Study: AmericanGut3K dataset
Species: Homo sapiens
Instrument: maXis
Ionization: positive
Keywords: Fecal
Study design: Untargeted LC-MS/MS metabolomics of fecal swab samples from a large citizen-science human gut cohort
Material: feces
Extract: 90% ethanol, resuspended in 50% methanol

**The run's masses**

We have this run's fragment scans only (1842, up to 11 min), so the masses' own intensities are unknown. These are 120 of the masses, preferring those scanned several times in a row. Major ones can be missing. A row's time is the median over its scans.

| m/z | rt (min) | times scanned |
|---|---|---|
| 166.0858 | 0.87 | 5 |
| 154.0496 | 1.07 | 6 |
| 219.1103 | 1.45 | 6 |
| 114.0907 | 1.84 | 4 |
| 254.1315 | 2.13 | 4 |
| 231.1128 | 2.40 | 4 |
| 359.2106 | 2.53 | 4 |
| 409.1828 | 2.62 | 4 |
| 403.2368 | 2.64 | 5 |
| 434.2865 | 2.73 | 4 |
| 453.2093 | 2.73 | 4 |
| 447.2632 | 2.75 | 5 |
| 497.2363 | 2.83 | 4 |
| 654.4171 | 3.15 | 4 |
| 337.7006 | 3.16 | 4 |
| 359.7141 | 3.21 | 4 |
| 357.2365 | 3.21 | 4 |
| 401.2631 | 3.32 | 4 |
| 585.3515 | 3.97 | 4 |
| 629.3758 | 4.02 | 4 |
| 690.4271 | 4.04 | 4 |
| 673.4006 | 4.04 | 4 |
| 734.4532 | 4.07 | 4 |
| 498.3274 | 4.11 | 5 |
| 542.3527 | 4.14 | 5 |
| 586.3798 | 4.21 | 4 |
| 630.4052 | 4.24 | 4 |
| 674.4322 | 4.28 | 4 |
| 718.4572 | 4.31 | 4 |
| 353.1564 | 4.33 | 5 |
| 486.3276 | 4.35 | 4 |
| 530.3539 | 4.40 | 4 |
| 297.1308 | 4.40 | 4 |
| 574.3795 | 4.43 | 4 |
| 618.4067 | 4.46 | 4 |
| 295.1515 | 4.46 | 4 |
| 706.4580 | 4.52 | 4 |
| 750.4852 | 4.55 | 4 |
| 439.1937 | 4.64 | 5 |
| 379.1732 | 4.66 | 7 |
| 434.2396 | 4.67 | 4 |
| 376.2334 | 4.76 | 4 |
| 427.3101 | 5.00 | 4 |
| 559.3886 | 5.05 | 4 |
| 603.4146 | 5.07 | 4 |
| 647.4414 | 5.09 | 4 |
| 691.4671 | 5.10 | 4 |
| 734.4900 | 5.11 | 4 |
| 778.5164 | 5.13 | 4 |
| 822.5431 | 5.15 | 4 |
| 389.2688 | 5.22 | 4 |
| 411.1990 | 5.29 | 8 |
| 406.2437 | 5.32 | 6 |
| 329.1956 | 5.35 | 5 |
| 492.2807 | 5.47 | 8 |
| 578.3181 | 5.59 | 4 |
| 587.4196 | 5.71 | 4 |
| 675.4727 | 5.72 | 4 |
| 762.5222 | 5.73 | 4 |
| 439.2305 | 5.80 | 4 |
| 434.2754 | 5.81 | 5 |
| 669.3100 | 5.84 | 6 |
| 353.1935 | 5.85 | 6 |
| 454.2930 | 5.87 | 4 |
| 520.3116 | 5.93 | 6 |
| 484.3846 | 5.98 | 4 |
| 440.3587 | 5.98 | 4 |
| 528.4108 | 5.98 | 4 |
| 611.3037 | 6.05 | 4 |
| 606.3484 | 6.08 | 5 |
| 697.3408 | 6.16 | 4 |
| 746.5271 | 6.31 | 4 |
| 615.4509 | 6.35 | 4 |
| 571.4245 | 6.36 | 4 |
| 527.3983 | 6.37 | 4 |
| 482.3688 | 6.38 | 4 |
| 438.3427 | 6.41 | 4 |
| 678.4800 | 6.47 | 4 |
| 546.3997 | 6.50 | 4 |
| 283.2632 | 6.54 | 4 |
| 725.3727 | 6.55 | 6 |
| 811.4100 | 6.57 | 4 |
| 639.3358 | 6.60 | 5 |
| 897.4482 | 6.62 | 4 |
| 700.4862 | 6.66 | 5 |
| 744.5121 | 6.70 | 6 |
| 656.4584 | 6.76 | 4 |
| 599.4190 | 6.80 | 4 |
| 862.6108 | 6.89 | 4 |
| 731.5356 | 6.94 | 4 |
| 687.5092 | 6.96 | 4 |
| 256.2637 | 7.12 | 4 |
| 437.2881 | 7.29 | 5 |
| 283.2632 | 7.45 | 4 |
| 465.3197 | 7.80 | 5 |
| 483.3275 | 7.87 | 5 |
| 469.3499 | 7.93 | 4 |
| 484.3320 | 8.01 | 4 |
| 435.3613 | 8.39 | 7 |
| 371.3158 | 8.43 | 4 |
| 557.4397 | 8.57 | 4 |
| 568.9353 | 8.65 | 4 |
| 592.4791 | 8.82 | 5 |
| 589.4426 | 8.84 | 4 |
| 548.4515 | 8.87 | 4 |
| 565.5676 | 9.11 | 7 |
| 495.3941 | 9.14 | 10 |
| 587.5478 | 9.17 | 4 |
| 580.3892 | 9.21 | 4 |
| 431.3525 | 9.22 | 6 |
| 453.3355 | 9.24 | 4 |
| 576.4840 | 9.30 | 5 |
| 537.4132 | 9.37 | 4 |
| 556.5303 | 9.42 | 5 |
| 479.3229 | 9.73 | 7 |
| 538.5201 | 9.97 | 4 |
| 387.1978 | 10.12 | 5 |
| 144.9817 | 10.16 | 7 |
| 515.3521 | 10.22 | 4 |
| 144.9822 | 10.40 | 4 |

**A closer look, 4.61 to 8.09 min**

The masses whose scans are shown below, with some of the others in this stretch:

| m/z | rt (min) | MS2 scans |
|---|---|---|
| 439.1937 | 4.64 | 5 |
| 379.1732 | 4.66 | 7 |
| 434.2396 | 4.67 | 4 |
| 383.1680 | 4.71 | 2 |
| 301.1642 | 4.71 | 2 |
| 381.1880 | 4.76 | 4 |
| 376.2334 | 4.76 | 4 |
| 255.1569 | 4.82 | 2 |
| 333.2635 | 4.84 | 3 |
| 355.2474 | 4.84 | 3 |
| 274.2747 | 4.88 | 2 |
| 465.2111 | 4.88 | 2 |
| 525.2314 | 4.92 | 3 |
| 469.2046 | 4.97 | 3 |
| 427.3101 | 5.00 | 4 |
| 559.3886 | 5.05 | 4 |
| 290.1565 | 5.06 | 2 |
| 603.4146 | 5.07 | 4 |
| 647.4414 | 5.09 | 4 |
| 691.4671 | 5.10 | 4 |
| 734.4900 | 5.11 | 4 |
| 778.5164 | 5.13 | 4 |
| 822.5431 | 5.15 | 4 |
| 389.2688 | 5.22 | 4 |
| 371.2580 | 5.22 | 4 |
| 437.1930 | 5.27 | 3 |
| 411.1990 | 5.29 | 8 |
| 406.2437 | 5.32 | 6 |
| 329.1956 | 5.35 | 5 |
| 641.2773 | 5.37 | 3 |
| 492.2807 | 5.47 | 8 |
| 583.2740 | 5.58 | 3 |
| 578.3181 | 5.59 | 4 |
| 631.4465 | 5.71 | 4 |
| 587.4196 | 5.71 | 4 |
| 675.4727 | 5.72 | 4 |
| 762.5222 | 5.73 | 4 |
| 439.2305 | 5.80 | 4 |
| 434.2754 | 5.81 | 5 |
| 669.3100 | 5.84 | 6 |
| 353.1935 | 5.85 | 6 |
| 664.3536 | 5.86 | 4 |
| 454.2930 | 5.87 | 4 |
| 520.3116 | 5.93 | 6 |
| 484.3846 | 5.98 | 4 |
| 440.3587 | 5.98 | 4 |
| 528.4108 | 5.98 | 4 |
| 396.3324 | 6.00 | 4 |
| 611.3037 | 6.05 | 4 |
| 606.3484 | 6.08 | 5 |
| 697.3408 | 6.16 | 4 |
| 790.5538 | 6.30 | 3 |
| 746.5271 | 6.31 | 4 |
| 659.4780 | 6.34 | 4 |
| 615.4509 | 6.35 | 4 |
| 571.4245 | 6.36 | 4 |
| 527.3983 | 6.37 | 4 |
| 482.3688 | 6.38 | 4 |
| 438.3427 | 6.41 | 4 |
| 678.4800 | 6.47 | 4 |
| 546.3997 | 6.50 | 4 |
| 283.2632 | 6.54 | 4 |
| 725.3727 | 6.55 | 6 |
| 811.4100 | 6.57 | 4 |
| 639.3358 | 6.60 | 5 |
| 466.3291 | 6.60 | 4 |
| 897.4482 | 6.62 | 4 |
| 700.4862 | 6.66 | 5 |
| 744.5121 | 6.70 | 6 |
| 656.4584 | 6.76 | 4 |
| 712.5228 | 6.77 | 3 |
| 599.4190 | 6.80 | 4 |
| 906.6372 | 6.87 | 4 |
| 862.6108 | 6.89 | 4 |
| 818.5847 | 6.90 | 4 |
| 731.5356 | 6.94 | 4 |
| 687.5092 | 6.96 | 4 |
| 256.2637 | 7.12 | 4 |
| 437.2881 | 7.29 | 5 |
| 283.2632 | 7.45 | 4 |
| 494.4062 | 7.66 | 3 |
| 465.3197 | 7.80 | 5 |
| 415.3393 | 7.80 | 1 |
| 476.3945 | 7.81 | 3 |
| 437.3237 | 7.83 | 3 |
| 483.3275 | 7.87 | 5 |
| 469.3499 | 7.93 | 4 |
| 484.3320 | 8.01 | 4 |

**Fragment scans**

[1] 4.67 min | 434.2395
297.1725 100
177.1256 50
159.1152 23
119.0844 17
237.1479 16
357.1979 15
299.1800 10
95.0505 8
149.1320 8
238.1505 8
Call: Tentative composition C20H36NO9+. A better scan would help confirm this. Estimated probability 0.78.
Assigned peaks:
- 119.0844 C9H11+
- 149.1320 C11H17+
- 237.1479 C14H21O3+ (loss of C6H15NO6)
- 297.1725 C19H23NO2+•

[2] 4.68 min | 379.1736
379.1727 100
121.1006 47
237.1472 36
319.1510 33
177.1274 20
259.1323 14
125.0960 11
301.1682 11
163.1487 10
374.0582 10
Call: Likely formula C18H28O7 ([M+Na]+, ion C18H28NaO7+). Estimated probability 0.90. Likely class: Carboxylic acids and derivatives. A better scan would help confirm this.
Assigned peaks:
- 121.1006 C9H13+
- 125.0960 C8H13O+
- 163.1487 C12H19+
- 177.1274 C12H17O+
- 237.1472 C14H21O3+ (loss of C4H7NaO4)
- 259.1323 C16H19O3+
- 319.1510 C16H24NaO5+ (loss of C2H4O2)
- 379.1727 C18H28NaO7+ precursor

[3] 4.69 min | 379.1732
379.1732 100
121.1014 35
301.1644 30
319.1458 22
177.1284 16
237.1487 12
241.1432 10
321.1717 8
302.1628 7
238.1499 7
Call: Tentative composition C18H28NaO7+. A better scan would help confirm this. Estimated probability 0.77.
Assigned peaks:
- 121.1014 C9H13+
- 237.1487 C14H21O3+ (loss of C4H7NaO4)
- 241.1432 C13H21O4+ (loss of C5H7NaO3)
- 301.1644 C15H25O6+ (loss of C3H3NaO)
- 379.1732 C18H28NaO7+ precursor

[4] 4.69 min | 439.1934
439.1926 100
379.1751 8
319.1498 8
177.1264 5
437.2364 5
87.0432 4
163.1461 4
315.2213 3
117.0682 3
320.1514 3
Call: Tentative composition C20H32NaO9+.

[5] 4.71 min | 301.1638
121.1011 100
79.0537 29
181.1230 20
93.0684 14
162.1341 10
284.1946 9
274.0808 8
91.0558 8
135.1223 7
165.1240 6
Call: Tentative composition C15H25O6+. Estimated probability 0.73.
Assigned peaks:
- 79.0537 C6H7+
- 121.1011 C9H13+ (loss of C6H12O6)
- 181.1230 C11H17O2+ (loss of C4H8O4)
Chance of each structure for C15H24O6 [M+H]+:
- 7% trimethyl 1,3,5-trimethylcyclohexane-1,3,5-tricarboxylate, COC(=O)C1(C)CC(C)(C(=O)OC)CC(C)(C(=O)OC)C1
- 4% trimethyl 1,1,3-trimethylhex-5-ene-1,3,5-tricarboxylate, C=C(CC(C)(CC(C)(C)C(=O)OC)C(=O)OC)C(=O)OC
- 89% not listed

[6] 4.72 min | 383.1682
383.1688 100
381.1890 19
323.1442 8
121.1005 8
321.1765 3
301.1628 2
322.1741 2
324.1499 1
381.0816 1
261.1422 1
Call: Tentative composition C17H28NaO8+. A better scan would help confirm this.

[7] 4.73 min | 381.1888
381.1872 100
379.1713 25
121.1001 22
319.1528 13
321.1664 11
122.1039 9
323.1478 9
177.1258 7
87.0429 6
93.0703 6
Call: Likely formula C18H30O7 ([M+Na]+, ion C18H30NaO7+).

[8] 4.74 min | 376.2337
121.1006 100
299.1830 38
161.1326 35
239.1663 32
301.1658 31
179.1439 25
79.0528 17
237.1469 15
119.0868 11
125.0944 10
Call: Comes out with scan 7, and the two masses fit one molecule, C18H30O7, as [M+Na]+ there and [M+NH4]+ here. So this ion is probably C18H34NO7+.
Assigned peaks:
- 121.1006 C9H13+
- 161.1326 C12H17+
- 239.1663 C17H21N+•
- 299.1830 C16H27O5+ (loss of C2H7NO2)

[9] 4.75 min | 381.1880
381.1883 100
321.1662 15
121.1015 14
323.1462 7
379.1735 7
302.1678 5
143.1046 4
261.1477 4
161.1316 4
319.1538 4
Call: Tentative composition C18H30NaO7+. Estimated probability 0.59.
Assigned peaks:
- 121.1015 C9H13+
- 161.1316 C12H17+
- 261.1477 C16H21O3+
- 321.1662 C16H26NaO5+ (loss of C2H4O2)
- 381.1883 C18H30NaO7+ precursor

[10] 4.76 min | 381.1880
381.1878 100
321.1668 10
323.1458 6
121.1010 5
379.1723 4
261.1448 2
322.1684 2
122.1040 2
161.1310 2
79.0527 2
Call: Tentative composition C18H30NaO7+. Estimated probability 0.87.
Assigned peaks:
- 121.1010 C9H13+
- 261.1448 C14H22NaO3+ (loss of C4H8O4)
- 321.1668 C16H26NaO5+ (loss of C2H4O2)
- 323.1458 C15H24NaO6+ (loss of C3H6O)
- 381.1878 C18H30NaO7+ precursor

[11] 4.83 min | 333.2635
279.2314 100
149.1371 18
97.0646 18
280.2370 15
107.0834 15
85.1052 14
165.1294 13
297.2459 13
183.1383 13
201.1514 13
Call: Likely formula C18H36O5 ([M+H]+, ion C18H37O5+). Estimated probability 0.77. Likely class: Fatty Acyls.
Assigned peaks:
- 97.0646 C6H9O+
- 183.1383 C11H19O2+
- 279.2314 C18H31O2+ (loss of 3 H2O)

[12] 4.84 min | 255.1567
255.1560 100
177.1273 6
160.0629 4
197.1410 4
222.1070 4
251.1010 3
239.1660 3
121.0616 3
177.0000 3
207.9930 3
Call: Tentative composition C12H24NaO4+. A better scan would help confirm this.

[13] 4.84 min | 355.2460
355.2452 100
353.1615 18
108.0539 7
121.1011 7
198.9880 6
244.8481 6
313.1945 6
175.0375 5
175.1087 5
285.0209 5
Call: Appears at about the same time as scan 11, and the two masses fit one molecule, C18H36O5, as [M+H]+ there and [M+Na]+ here. That would make the ion C18H36NaO5+.

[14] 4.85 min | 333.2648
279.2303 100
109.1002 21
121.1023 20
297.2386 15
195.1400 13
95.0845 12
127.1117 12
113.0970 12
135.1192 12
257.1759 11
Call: Composition C18H37O5+; not identified further. A better scan would help confirm this. Estimated probability 0.90.
Assigned peaks:
- 95.0845 C7H11+
- 109.1002 C8H13+
- 127.1117 C8H15O+
- 279.2303 C18H31O2+ (loss of 3 H2O)
Chance of each structure for C18H36O5 [M+H]+:
- 11% Isophloionolic acid, O=C(O)CCCCCCCC(O)C(O)CCCCCCCCO
- 4% 9,10,12-trihydroxyoctadecanoic acid, CCCCCCC(O)CC(O)C(O)CCCCCCCC(=O)O
- 3% 9,10,13-trihydroxystearic acid, CCCCCC(O)CCC(O)C(O)CCCCCCCC(=O)O
- 82% not listed

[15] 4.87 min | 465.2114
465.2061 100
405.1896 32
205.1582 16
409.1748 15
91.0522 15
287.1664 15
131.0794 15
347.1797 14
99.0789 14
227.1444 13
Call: Tentative composition C22H34NaO9+. A better scan would help confirm this.

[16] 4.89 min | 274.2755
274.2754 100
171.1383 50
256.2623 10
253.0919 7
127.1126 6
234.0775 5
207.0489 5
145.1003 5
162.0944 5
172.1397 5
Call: Tentative composition C16H36NO2+. A better scan would help confirm this.

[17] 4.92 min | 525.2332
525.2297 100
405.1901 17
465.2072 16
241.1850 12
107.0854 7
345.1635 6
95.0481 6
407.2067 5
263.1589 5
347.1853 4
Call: Tentative composition C24H38NaO11+. A better scan would help confirm this.

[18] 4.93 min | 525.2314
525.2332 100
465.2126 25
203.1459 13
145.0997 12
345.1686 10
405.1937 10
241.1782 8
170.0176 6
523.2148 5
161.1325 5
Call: Tentative composition C24H38NaO11+. A better scan would help confirm this.

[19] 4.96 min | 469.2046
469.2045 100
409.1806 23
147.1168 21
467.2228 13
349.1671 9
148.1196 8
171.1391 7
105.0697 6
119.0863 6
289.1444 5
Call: Tentative composition C21H34NaO10+.

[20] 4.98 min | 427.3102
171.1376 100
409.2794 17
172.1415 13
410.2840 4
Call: Formula candidates: C22H43N4O2S+, score 0.26. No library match.

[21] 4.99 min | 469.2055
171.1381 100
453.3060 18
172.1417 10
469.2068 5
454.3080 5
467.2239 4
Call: Tentative composition C21H34NaO10+. A better scan would help confirm this. Estimated probability 0.68.
Assigned peaks:
- 171.1381 C10H19O2+
- 469.2068 C21H34NaO10+ precursor

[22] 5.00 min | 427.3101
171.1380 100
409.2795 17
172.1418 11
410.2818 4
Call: Fragments with one fitting formula: 171.1380 C10H19O2+. Formula candidates: C22H43N4O2S+, score 0.30. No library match.

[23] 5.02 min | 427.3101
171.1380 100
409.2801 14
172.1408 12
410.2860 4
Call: Fragments with one fitting formula: 171.1380 C10H19O2+. Formula candidates: C22H43N4O2S+, score 0.22. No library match.

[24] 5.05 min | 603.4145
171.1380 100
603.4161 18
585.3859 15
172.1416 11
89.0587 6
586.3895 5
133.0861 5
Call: Fragments with one fitting formula: 171.1380 C10H19O2+, 89.0587 C4H9O2+. Formula: undetermined. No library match.

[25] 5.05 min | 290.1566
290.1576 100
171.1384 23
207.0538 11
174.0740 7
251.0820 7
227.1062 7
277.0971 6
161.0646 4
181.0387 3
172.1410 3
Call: Formula: undetermined. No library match.

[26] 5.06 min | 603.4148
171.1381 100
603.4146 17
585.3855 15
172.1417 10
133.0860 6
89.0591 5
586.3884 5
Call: Fragments with one fitting formula: 171.1381 C10H19O2+, 89.0591 C4H9O2+. Formula: undetermined. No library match.

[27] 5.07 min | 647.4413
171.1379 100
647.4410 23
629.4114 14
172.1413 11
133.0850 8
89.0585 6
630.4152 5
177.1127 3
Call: Fragments with one fitting formula: 89.0585 C4H9O2+. Formula candidates: C40H59N2O5+, score 0.39. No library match.

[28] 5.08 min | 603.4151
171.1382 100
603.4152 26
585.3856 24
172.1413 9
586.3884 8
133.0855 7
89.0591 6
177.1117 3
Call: Fragments with one fitting formula: 171.1382 C10H19O2+, 89.0591 C4H9O2+. Formula: undetermined. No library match.

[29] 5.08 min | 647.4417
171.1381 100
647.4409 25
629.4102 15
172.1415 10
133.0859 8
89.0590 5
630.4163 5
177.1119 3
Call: Fragments with one fitting formula: 171.1381 C10H19O2+, 89.0590 C4H9O2+. Formula candidates: C40H59N2O5+, score 0.51. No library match.

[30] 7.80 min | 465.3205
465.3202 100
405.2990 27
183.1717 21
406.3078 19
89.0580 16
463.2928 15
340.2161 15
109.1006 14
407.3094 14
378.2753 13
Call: Tentative composition C27H45O6+.

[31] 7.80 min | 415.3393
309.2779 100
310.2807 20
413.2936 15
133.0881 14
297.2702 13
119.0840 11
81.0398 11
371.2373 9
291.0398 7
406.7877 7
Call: Tentatively 2-[2-(2-hydroxyethoxy)ethoxy]ethyl (Z)-octadec-9-enoate, CCCCCCCCC=CCCCCCCCC(=O)OCCOCCOCCO or a related isomer (C24H46O5, [M+H]+). A better scan would help confirm this. Estimated probability 0.51.
Assigned peaks:
- 309.2779 C20H37O2+ (loss of C4H10O3)

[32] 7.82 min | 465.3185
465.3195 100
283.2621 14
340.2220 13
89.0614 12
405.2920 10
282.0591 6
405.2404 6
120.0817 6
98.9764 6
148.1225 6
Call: Formula: undetermined. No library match.

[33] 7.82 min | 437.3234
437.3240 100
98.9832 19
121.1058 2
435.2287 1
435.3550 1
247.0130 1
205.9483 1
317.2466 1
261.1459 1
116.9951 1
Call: Comes out with scan 31, and the two masses fit one molecule, C24H46O5, as [M+H]+ there and [M+Na]+ here. The ion is then C24H46NaO5+.
Assigned peaks:
- 317.2466 C21H33O2+
- 437.3240 C24H46NaO5+ precursor

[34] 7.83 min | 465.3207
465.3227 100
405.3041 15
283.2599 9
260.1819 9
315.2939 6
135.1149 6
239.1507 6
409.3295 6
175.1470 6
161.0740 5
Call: Formula: undetermined. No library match.

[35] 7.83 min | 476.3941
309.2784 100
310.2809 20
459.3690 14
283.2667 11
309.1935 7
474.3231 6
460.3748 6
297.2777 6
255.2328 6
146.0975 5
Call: Composition C26H54NO6+; not identified further. Much of the strong signal is not assigned to this ion.

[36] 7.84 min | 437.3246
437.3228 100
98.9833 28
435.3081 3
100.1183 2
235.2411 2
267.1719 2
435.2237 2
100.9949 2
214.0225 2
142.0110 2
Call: Elutes with scan 31, and together they fit one molecule, C24H46O5, as [M+H]+ there and [M+Na]+ here. The ion is then C24H46NaO5+.
Assigned peaks:
- 235.2411 C17H31+
- 437.3228 C24H46NaO5+ precursor

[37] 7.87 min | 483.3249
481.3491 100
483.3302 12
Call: Tentative composition C26H47N2O4S+. Another ion of the same compound would help confirm this. Much of the strong signal is not assigned to this ion.

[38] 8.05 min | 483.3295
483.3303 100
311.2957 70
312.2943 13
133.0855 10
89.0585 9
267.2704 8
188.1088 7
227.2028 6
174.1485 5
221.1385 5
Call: Tentative composition C25H48NaO7+. Another ion of the same compound would help confirm this. Estimated probability 0.66.
Assigned peaks:
- 311.2957 C20H39O2+ (loss of C5H9NaO5)
- 483.3303 C25H48NaO7+ precursor

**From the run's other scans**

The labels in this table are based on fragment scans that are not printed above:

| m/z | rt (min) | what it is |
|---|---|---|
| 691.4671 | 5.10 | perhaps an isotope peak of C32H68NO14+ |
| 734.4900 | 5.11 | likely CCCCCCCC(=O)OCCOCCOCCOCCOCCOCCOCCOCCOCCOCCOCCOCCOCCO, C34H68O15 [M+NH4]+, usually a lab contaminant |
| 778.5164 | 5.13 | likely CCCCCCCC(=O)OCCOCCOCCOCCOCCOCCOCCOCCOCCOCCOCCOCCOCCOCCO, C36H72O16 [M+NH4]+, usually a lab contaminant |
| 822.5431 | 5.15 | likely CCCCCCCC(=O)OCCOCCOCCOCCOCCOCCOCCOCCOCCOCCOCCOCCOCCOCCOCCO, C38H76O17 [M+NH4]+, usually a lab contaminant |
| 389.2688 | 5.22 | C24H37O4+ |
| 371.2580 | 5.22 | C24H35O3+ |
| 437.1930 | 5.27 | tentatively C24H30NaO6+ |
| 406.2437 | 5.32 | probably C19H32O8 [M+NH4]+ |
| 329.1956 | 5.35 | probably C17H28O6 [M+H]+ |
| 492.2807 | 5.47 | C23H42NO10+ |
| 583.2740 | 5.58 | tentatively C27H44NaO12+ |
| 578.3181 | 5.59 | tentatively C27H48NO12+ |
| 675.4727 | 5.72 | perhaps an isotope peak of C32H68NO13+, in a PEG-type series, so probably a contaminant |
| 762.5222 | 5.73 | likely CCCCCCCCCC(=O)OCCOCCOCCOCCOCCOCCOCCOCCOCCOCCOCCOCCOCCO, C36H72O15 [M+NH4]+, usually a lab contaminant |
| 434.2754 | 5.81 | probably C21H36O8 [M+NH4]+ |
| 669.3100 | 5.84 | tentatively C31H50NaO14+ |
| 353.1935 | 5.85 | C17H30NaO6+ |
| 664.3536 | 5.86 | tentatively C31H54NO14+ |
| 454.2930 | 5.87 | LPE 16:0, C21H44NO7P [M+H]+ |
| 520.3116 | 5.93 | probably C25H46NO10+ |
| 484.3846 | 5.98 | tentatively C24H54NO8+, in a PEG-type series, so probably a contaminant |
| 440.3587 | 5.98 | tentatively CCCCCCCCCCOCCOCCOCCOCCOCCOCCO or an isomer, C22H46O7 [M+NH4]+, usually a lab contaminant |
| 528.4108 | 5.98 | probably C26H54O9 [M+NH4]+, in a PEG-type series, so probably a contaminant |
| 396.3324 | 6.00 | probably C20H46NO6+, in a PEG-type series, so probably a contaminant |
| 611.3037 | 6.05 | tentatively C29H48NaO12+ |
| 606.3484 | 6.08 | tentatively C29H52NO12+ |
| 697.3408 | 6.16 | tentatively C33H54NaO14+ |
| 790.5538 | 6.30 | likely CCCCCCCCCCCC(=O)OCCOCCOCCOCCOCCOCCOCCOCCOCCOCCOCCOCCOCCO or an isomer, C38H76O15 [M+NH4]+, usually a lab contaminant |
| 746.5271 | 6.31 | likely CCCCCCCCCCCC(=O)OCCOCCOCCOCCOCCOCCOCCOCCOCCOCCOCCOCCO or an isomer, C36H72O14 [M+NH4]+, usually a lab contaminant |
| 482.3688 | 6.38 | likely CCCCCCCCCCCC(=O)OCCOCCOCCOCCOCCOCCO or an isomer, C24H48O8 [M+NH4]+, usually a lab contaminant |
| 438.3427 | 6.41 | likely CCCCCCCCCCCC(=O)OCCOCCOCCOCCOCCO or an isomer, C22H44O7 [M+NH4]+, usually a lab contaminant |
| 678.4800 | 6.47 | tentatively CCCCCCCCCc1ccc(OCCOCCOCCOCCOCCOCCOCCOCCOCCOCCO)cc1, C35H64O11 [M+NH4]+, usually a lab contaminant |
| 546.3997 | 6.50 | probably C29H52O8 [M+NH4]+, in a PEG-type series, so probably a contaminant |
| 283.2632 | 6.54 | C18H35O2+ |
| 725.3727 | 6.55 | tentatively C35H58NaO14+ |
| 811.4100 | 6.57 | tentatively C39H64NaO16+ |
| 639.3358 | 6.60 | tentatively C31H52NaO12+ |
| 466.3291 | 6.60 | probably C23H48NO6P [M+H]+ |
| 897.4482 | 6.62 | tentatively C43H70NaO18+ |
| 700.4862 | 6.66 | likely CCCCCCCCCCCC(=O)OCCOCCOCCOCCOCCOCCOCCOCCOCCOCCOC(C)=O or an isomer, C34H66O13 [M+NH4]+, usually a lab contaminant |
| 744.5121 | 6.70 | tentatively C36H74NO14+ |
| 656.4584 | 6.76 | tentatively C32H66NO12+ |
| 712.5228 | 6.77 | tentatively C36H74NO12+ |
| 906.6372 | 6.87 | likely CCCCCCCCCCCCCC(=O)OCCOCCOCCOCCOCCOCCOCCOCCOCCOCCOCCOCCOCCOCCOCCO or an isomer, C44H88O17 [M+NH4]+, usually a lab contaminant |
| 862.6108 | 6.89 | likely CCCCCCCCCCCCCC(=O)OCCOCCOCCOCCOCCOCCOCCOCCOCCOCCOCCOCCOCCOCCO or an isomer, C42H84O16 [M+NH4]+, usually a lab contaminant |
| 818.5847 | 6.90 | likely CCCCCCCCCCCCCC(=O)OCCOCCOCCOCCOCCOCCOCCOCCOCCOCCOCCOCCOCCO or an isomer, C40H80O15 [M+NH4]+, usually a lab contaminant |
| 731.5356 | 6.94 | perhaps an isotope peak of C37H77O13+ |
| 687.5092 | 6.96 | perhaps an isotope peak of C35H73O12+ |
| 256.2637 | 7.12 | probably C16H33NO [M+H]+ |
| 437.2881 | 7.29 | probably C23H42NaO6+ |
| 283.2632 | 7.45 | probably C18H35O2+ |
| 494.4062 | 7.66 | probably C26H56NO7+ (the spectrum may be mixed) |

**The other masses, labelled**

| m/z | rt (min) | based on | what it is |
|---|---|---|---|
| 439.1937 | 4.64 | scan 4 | tentatively C20H32NaO9+ |
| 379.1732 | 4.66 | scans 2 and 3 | probably C18H28O7 [M+Na]+ |
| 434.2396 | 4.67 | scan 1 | tentatively C20H36NO9+ |
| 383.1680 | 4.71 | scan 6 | tentatively C17H28NaO8+ |
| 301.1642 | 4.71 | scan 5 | tentatively C15H25O6+ |
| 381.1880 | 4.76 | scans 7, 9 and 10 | probably C18H30O7 [M+Na]+ |
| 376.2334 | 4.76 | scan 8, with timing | probably [M+NH4]+ of the molecule that gives 381.1880 (C18H30O7) |
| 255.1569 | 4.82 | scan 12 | tentatively C12H24NaO4+ |
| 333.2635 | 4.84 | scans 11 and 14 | probably C18H36O5 [M+H]+ |
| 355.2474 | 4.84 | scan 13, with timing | probably [M+Na]+ of the molecule that gives 333.2635 (C18H36O5) |
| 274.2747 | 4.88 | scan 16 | tentatively C16H36NO2+ |
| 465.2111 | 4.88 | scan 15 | tentatively C22H34NaO9+ |
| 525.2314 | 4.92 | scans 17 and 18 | tentatively C24H38NaO11+ |
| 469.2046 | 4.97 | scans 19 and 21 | tentatively C21H34NaO10+ |
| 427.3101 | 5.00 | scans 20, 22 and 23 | unassigned |
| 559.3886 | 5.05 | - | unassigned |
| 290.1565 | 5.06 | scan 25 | unassigned |
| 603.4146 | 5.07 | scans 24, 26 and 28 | unassigned |
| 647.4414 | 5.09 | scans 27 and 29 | unassigned |
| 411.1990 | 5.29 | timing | probably [M+Na]+ of the molecule that gives 406.2437 (C19H32O8) |
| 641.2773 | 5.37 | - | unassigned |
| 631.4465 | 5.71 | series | likely a PEG-type polymer or detergent, one of a series 44.026 Da apart in neutral mass |
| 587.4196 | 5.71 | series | likely a PEG-type polymer or detergent, one of a series 44.026 Da apart in neutral mass |
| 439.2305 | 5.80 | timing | probably [M+Na]+ of the molecule that gives 434.2754 (C21H36O8) |
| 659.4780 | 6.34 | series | likely a PEG-type polymer or detergent, one of a series 44.026 Da apart in neutral mass |
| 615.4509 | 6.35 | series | likely a PEG-type polymer or detergent, one of a series 44.026 Da apart in neutral mass |
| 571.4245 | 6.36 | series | likely a PEG-type polymer or detergent, one of a series 44.026 Da apart in neutral mass |
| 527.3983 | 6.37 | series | likely a PEG-type polymer or detergent, one of a series 44.026 Da apart in neutral mass |
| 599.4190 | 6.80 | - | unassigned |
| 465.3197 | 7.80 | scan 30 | tentatively C27H45O6+ |
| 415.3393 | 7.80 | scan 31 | tentatively 2-[2-(2-hydroxyethoxy)ethoxy]ethyl (Z)-octadec-9-enoate or an isomer, C24H46O5 [M+H]+, usually a lab contaminant |
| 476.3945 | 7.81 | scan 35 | probably C26H54NO6+ (the spectrum may be mixed) |
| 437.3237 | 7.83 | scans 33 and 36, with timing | probably [M+Na]+ of the molecule that gives 415.3393 (C24H46O5), usually a lab contaminant |
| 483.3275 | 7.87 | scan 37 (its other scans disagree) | tentatively C26H47N2O4S+ (the spectrum may be mixed) |
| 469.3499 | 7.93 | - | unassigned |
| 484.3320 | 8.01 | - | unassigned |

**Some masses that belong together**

- At 4.76 min, 2 masses probably come from one molecule, C18H30O7: 381.1880 [M+Na]+ and 376.2334 [M+NH4]+.
- At 4.84 min, 2 masses probably come from one molecule, C18H36O5: 333.2635 [M+H]+ and 355.2474 [M+Na]+.
- At 5.32 min, 2 masses probably come from one molecule, C19H32O8: 406.2437 [M+NH4]+ and 411.1990 [M+Na]+.
- At 5.81 min, 2 masses probably come from one molecule, C21H36O8: 434.2754 [M+NH4]+ and 439.2305 [M+Na]+.
- At 7.80 min, 2 masses probably come from one molecule, tentatively 2-[2-(2-hydroxyethoxy)ethoxy]ethyl (Z)-octadec-9-enoate or an isomer (C24H46O5), usually a lab contaminant: 415.3393 [M+H]+ and 437.3237 [M+Na]+.